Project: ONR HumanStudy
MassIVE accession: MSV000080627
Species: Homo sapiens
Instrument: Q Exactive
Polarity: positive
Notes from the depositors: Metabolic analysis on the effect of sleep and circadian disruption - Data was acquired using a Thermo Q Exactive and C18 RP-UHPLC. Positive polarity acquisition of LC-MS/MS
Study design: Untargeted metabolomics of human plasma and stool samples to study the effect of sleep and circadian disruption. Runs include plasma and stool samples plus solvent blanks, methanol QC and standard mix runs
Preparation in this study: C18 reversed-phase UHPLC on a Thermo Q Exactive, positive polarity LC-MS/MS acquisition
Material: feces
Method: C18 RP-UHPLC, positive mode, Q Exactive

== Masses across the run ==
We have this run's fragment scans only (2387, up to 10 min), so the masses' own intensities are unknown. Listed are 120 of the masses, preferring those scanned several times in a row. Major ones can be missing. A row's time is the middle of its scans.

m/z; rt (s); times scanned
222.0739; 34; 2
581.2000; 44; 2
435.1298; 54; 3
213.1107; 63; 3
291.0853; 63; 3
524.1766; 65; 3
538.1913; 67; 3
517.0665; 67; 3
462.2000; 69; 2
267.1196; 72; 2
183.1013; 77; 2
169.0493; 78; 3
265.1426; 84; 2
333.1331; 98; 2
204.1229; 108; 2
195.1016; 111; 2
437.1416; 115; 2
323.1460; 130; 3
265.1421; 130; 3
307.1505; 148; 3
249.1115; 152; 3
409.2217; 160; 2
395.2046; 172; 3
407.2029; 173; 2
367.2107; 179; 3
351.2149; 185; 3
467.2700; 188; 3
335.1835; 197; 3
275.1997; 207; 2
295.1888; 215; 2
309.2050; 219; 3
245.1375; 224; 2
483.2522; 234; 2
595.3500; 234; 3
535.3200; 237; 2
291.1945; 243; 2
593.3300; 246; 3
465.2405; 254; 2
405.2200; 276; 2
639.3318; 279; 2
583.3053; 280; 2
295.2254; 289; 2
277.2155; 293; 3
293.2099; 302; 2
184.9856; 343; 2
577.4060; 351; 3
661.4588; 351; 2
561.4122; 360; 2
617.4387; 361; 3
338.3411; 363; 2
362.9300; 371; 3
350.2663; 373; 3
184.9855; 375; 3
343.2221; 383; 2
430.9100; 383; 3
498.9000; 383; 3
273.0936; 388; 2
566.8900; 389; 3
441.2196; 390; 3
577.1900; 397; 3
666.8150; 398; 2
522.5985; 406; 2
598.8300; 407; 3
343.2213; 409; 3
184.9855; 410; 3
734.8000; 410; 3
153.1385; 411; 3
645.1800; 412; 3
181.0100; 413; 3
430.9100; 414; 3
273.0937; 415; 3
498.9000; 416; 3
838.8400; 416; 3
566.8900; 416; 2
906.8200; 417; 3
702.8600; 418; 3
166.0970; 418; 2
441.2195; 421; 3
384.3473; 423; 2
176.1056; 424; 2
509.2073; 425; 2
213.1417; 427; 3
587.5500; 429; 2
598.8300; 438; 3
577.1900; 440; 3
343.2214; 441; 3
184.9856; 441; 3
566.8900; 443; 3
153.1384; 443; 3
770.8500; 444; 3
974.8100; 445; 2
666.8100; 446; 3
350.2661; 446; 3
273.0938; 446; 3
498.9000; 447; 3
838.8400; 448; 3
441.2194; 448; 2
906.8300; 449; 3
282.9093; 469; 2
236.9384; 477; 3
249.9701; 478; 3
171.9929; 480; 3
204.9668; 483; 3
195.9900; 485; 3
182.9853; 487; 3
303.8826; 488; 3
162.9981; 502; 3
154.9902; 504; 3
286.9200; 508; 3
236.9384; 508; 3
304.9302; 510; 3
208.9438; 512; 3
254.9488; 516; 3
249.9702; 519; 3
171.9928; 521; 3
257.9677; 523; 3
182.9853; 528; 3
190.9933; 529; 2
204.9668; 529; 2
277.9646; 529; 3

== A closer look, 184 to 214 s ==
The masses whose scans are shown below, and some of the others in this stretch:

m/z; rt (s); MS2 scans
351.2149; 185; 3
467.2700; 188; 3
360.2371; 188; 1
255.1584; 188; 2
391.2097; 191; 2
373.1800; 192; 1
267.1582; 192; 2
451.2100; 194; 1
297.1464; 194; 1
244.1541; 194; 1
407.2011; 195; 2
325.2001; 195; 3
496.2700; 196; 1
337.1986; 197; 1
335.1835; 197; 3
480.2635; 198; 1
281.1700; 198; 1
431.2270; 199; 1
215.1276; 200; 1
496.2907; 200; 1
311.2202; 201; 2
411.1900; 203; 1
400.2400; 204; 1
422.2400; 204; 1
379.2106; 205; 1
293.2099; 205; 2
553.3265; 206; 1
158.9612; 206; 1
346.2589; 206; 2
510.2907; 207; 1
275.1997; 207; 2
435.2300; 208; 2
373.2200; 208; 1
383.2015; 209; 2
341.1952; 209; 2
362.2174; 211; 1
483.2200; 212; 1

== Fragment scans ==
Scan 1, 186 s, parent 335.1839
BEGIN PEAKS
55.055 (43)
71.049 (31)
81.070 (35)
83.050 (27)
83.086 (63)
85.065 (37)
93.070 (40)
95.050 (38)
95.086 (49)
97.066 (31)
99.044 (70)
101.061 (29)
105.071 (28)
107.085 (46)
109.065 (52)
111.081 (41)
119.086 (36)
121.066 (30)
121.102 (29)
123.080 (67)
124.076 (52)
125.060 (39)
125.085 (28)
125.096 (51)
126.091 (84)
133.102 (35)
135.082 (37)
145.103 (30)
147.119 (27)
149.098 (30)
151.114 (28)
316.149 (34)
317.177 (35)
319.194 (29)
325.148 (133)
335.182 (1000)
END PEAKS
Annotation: C17H28NaO5+; most likely C17H28O5 as [M+Na]+. No structure assigned. This scan alone may not settle the call.
Peak formulas, by exact mass:
- m/z 335.182 C17H28NaO5+ (precursor)
- m/z 133.102 C10H13+
- m/z 125.060 C7H9O2+
- m/z 119.086 C9H11+
- m/z 111.081 C7H11O+
- m/z 109.065 C7H9O+
- m/z 107.085 C8H11+
- m/z 105.071 C8H9+
- m/z 101.061 C5H9O2+
- m/z 99.044 C5H7O2+
- m/z 97.066 C6H9O+
- m/z 95.086 C7H11+
- m/z 95.050 C6H7O+
- m/z 93.070 C7H9+
- m/z 85.065 C5H9O+
- m/z 83.086 C6H11+
- m/z 83.050 C5H7O+
- m/z 81.070 C6H9+
- m/z 71.049 C4H7O+
- m/z 55.055 C4H7+

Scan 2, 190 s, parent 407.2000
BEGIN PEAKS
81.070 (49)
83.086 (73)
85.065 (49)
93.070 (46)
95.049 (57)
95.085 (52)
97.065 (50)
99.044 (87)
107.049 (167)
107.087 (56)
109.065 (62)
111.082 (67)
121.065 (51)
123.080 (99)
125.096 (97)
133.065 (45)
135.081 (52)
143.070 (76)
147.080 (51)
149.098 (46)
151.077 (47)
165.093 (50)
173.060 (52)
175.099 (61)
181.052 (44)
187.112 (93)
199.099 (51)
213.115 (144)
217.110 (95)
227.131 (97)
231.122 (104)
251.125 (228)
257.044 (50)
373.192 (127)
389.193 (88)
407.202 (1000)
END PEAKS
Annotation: Best ion formula, uncertain: C20H32NaO7+. This scan alone may not settle the call.
Peak formulas, by exact mass:
- m/z 407.202 C20H32NaO7+ (precursor)
- m/z 389.193 C20H30NaO6+
- m/z 251.125 C12H20NaO4+
- m/z 187.112 C13H15O+
- m/z 173.060 C11H9O2+
- m/z 147.080 C10H11O+
- m/z 143.070 C7H11O3+
- m/z 133.065 C9H9O+
- m/z 121.065 C8H9O+
- m/z 111.082 C7H11O+
- m/z 109.065 C7H9O+
- m/z 107.087 C8H11+
- m/z 107.049 C7H7O+
- m/z 99.044 C5H7O2+
- m/z 97.065 C6H9O+
- m/z 95.085 C7H11+
- m/z 95.049 C6H7O+
- m/z 93.070 C7H9+
- m/z 85.065 C5H9O+
- m/z 83.086 C6H11+
- m/z 81.070 C6H9+

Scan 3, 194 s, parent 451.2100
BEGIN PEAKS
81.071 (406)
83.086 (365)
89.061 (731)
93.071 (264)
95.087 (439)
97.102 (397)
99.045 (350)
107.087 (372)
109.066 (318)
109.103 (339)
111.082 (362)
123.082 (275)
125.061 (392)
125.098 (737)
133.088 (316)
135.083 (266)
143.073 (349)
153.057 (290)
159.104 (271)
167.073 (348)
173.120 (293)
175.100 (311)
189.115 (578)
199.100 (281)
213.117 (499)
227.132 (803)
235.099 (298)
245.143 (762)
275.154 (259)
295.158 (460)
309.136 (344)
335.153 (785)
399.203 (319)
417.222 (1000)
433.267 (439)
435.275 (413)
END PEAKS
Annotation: Neutral losses: H2S to 417.222. Fragments with one fitting formula: 99.045 C5H7O2+, 97.102 C7H13+, 95.087 C7H11+, 93.071 C7H9+, 89.061 C4H9O2+, 83.086 C6H11+, 81.071 C6H9+.

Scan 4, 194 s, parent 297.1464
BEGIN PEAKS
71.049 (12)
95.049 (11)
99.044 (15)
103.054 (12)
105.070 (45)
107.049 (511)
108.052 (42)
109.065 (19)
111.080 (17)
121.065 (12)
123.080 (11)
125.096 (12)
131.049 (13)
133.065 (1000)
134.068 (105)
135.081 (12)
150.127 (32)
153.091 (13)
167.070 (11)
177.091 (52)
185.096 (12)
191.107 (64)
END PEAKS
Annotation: Ion formula C19H21O3+; adduct and structure open.
Peak formulas, by exact mass:
- m/z 191.107 C12H15O2+
- m/z 177.091 C11H13O2+
- m/z 133.065 C9H9O+
- m/z 107.049 C7H7O+
- m/z 105.070 C8H9+

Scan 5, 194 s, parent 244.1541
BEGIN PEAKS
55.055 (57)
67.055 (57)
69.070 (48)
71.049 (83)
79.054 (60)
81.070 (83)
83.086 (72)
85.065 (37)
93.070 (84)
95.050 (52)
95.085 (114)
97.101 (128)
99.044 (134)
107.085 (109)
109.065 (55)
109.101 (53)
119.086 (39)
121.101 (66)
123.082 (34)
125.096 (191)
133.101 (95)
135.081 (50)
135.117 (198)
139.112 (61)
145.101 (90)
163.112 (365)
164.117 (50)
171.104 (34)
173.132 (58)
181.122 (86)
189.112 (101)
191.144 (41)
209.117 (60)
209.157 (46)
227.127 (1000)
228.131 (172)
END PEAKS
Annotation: Ion formula C12H22NO4+; adduct and structure open.
Peak formulas, by exact mass:
- m/z 227.127 C12H19O4+
- m/z 209.117 C12H17O3+
- m/z 189.112 C9H17O4+
- m/z 181.122 C11H17O2+
- m/z 163.112 C11H15O+
- m/z 145.101 C11H13+
- m/z 139.112 C9H15O+
- m/z 135.117 C10H15+
- m/z 133.101 C10H13+
- m/z 109.101 C8H13+
- m/z 109.065 C7H9O+
- m/z 107.085 C8H11+
- m/z 99.044 C5H7O2+
- m/z 97.101 C7H13+
- m/z 95.085 C7H11+
- m/z 95.050 C6H7O+
- m/z 93.070 C7H9+
- m/z 83.086 C6H11+
- m/z 81.070 C6H9+
- m/z 79.054 C6H7+
- m/z 71.049 C4H7O+
- m/z 69.070 C5H9+
- m/z 67.055 C5H7+
- m/z 55.055 C4H7+

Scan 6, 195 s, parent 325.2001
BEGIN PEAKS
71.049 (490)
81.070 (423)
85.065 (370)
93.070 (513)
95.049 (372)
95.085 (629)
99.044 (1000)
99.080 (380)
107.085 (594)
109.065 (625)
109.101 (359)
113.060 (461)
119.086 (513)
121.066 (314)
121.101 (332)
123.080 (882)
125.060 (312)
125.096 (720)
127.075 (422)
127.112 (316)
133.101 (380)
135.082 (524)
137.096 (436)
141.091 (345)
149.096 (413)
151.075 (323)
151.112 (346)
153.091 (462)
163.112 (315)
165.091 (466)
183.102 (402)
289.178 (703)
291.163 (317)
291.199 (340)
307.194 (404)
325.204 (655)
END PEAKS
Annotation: Ion formula C18H29O5+; adduct and structure open.
Peak formulas, by exact mass:
- m/z 325.204 C18H29O5+ (precursor)
- m/z 289.178 C18H25O3+
- m/z 183.102 C10H15O3+
- m/z 165.091 C10H13O2+
- m/z 163.112 C11H15O+
- m/z 153.091 C9H13O2+
- m/z 151.112 C10H15O+
- m/z 151.075 C9H11O2+
- m/z 141.091 C8H13O2+
- m/z 137.096 C9H13O+
- m/z 133.101 C10H13+
- m/z 127.112 C8H15O+
- m/z 127.075 C7H11O2+
- m/z 125.060 C7H9O2+
- m/z 119.086 C9H11+
- m/z 113.060 C6H9O2+
- m/z 109.101 C8H13+
- m/z 109.065 C7H9O+
- m/z 107.085 C8H11+
- m/z 99.080 C6H11O+
- m/z 99.044 C5H7O2+
- m/z 95.085 C7H11+
- m/z 95.049 C6H7O+
- m/z 93.070 C7H9+
- m/z 85.065 C5H9O+
- m/z 81.070 C6H9+
- m/z 71.049 C4H7O+

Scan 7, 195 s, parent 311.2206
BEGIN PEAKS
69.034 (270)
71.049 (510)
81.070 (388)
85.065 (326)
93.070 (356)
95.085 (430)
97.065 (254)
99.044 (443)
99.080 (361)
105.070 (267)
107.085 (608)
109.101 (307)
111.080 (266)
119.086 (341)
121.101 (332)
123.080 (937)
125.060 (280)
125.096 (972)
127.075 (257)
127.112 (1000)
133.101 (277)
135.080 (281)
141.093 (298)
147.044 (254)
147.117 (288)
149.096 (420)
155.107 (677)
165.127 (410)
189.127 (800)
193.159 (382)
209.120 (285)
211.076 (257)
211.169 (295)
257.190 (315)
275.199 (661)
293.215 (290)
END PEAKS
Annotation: Ion formula C18H31O4+; adduct and structure open.
Peak formulas, by exact mass:
- m/z 275.199 C18H27O2+
- m/z 257.190 C18H25O+
- m/z 211.169 C13H23O2+
- m/z 193.159 C13H21O+
- m/z 165.127 C11H17O+
- m/z 155.107 C9H15O2+
- m/z 147.117 C11H15+
- m/z 147.044 C9H7O2+
- m/z 133.101 C10H13+
- m/z 127.112 C8H15O+
- m/z 127.075 C7H11O2+
- m/z 125.060 C7H9O2+
- m/z 119.086 C9H11+
- m/z 111.080 C7H11O+
- m/z 109.101 C8H13+
- m/z 107.085 C8H11+
- m/z 105.070 C8H9+
- m/z 99.080 C6H11O+
- m/z 99.044 C5H7O2+
- m/z 97.065 C6H9O+
- m/z 95.085 C7H11+
- m/z 93.070 C7H9+
- m/z 85.065 C5H9O+
- m/z 81.070 C6H9+
- m/z 71.049 C4H7O+
- m/z 69.034 C4H5O+

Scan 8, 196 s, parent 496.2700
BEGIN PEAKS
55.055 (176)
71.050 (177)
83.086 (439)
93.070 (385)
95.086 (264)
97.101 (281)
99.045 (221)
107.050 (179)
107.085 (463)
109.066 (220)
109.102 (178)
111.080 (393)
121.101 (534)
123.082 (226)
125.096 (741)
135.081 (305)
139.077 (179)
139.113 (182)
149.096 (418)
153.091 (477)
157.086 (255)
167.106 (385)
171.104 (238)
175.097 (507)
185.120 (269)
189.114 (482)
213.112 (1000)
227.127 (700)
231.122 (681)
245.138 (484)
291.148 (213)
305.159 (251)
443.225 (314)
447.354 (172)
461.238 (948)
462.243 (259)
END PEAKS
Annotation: Candidate ion formulas, none certain: C26H42NO6S+, score 0.23. Fragments with one fitting formula: 107.085 C8H11+, 107.050 C7H7O+, 99.045 C5H7O2+, 97.101 C7H13+, 95.086 C7H11+, 93.070 C7H9+, 83.086 C6H11+, 71.050 C4H7O+, 55.055 C4H7+.

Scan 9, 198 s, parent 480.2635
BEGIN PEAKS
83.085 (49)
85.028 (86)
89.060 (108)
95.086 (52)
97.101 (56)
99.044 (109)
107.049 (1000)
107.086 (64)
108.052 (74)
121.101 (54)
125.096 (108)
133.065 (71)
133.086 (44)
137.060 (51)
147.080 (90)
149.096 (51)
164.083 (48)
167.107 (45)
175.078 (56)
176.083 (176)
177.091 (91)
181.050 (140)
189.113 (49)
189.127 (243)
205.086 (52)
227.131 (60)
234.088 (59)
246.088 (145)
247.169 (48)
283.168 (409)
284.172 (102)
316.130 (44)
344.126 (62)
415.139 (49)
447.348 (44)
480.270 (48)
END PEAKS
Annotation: Fragments with one fitting formula: 107.086 C8H11+, 97.101 C7H13+, 95.086 C7H11+, 89.060 C4H9O2+, 85.028 C4H5O2+.

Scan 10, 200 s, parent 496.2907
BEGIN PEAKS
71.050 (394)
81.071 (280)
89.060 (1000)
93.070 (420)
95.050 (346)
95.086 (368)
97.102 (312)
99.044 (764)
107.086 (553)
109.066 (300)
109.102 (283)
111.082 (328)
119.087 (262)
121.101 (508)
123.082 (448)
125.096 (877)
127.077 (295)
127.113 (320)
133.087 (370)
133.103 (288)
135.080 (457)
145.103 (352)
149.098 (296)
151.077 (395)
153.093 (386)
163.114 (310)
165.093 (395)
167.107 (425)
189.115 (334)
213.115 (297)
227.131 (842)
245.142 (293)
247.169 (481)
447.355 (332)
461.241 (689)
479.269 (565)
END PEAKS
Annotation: Best ion formula, uncertain: C26H42NO8+.
Peak formulas, by exact mass:
- m/z 247.169 C16H23O2+
- m/z 167.107 C10H15O2+
- m/z 111.082 C7H11O+
- m/z 109.102 C8H13+
- m/z 109.066 C7H9O+
- m/z 107.086 C8H11+
- m/z 99.044 C5H7O2+
- m/z 97.102 C7H13+
- m/z 95.086 C7H11+
- m/z 95.050 C6H7O+
- m/z 93.070 C7H9+
- m/z 89.060 C4H9O2+
- m/z 81.071 C6H9+
- m/z 71.050 C4H7O+

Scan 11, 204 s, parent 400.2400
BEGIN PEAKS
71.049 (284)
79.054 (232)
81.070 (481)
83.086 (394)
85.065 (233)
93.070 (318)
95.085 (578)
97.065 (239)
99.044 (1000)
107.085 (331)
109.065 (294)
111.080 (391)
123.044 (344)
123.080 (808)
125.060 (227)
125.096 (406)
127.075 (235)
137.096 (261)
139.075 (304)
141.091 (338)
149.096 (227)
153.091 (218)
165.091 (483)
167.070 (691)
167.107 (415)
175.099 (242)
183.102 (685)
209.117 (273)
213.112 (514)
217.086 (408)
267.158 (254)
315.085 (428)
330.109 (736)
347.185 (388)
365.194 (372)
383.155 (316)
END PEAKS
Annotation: Fragments with one fitting formula: 107.085 C8H11+, 95.085 C7H11+, 93.070 C7H9+, 83.086 C6H11+, 81.070 C6H9+, 79.054 C6H7+.

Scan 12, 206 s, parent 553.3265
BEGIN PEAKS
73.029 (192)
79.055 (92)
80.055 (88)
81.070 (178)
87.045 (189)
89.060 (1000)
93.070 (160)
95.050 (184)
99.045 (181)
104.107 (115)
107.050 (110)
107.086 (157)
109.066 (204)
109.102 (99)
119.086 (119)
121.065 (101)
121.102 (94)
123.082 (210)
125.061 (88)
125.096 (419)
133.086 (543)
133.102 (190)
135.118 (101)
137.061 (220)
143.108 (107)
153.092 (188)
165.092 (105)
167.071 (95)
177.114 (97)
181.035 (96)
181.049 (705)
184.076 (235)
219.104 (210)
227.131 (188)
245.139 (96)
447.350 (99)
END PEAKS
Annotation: Fragments with one fitting formula: 153.092 C9H13O2+, 143.108 C8H15O2+, 135.118 C10H15+, 125.061 C7H9O2+, 121.065 C8H9O+, 119.086 C9H11+, 109.102 C8H13+, 109.066 C7H9O+, 107.086 C8H11+, 107.050 C7H7O+, 104.107 C5H14NO+, 99.045 C5H7O2+, 93.070 C7H9+, 89.060 C4H9O2+, 87.045 C4H7O2+, 81.070 C6H9+, 79.055 C6H7+, 73.029 C3H5O2+.

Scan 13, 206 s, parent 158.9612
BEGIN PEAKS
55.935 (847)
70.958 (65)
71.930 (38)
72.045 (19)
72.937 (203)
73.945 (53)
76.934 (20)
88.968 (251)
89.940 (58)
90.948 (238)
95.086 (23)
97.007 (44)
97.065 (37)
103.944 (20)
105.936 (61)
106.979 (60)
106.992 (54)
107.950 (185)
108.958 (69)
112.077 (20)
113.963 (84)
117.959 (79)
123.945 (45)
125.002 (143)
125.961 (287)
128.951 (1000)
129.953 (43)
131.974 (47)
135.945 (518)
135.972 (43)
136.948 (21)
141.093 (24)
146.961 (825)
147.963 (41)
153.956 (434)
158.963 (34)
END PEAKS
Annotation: Likely inorganic or metal-containing ion.

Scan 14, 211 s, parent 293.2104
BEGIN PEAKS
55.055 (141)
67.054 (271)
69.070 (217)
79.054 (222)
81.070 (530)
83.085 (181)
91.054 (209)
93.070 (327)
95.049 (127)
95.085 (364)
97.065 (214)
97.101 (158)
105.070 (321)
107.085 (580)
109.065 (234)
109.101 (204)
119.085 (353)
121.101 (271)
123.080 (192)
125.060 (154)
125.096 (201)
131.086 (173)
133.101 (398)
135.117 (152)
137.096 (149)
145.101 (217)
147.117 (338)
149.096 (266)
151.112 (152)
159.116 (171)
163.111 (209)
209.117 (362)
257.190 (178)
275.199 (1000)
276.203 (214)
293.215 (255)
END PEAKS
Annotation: Ion formula C18H29O3+; adduct and structure open. Likely class: Fatty Acyls.
Peak formulas, by exact mass:
- m/z 275.199 C18H27O2+
- m/z 257.190 C18H25O+
- m/z 209.117 C12H17O3+
- m/z 163.111 C11H15O+
- m/z 159.116 C12H15+
- m/z 151.112 C10H15O+
- m/z 147.117 C11H15+
- m/z 145.101 C11H13+
- m/z 137.096 C9H13O+
- m/z 135.117 C10H15+
- m/z 133.101 C10H13+
- m/z 131.086 C10H11+
- m/z 125.060 C7H9O2+
- m/z 119.085 C9H11+
- m/z 109.101 C8H13+
- m/z 109.065 C7H9O+
- m/z 107.085 C8H11+
- m/z 105.070 C8H9+
- m/z 97.101 C7H13+
- m/z 97.065 C6H9O+
- m/z 95.085 C7H11+
- m/z 95.049 C6H7O+
- m/z 93.070 C7H9+
- m/z 91.054 C7H7+
- m/z 83.085 C6H11+
- m/z 81.070 C6H9+
- m/z 79.054 C6H7+
- m/z 69.070 C5H9+
- m/z 67.054 C5H7+
- m/z 55.055 C4H7+

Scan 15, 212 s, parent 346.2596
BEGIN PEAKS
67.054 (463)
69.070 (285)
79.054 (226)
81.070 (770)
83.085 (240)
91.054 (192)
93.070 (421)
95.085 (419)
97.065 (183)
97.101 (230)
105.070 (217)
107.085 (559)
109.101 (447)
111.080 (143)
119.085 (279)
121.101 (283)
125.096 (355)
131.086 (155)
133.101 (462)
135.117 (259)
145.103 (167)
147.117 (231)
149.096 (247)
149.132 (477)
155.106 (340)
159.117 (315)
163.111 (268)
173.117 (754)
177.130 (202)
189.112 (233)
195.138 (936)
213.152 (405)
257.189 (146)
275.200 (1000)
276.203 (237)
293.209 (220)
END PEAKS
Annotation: Ion formula C18H36NO5+; adduct and structure open. Likely class: Fatty Acyls.
Peak formulas, by exact mass:
- m/z 293.209 C18H29O3+
- m/z 275.200 C18H27O2+
- m/z 257.189 C18H25O+
- m/z 189.112 C9H17O4+
- m/z 173.117 C9H17O3+
- m/z 163.111 C11H15O+
- m/z 159.117 C12H15+
- m/z 155.106 C9H15O2+
- m/z 149.132 C11H17+
- m/z 147.117 C11H15+
- m/z 135.117 C10H15+
- m/z 133.101 C10H13+
- m/z 131.086 C10H11+
- m/z 119.085 C9H11+
- m/z 111.080 C7H11O+
- m/z 109.101 C8H13+
- m/z 107.085 C8H11+
- m/z 105.070 C8H9+
- m/z 97.101 C7H13+
- m/z 97.065 C6H9O+
- m/z 95.085 C7H11+
- m/z 93.070 C7H9+
- m/z 91.054 C7H7+
- m/z 83.085 C6H11+
- m/z 81.070 C6H9+
- m/z 79.054 C6H7+
- m/z 69.070 C5H9+
- m/z 67.054 C5H7+

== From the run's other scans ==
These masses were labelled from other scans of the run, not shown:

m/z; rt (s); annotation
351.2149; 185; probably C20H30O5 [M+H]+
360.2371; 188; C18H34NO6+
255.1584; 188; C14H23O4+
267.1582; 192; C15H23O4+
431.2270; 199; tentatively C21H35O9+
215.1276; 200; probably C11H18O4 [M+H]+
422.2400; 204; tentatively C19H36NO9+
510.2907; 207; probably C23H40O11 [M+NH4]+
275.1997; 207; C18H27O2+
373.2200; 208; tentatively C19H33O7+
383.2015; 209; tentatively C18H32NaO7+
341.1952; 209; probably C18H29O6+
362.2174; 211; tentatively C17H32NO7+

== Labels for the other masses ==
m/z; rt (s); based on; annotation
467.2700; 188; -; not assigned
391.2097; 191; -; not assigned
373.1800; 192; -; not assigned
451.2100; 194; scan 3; not assigned
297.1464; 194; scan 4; C19H21O3+
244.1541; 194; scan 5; C12H22NO4+
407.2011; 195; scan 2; tentatively C20H32NaO7+
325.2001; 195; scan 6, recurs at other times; C18H29O5+ (perhaps background, or a peak's tail)
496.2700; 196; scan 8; not assigned
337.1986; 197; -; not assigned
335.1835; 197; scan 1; probably C17H28O5 [M+Na]+
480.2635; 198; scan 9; not assigned
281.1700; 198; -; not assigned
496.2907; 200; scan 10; tentatively C26H42NO8+
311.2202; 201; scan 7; C18H31O4+
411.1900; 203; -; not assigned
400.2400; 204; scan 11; not assigned
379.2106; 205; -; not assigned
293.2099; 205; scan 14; C18H29O3+
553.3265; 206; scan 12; not assigned
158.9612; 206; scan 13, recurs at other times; probably an inorganic or metal-containing ion (perhaps background, or a peak's tail)
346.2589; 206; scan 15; C18H36NO5+
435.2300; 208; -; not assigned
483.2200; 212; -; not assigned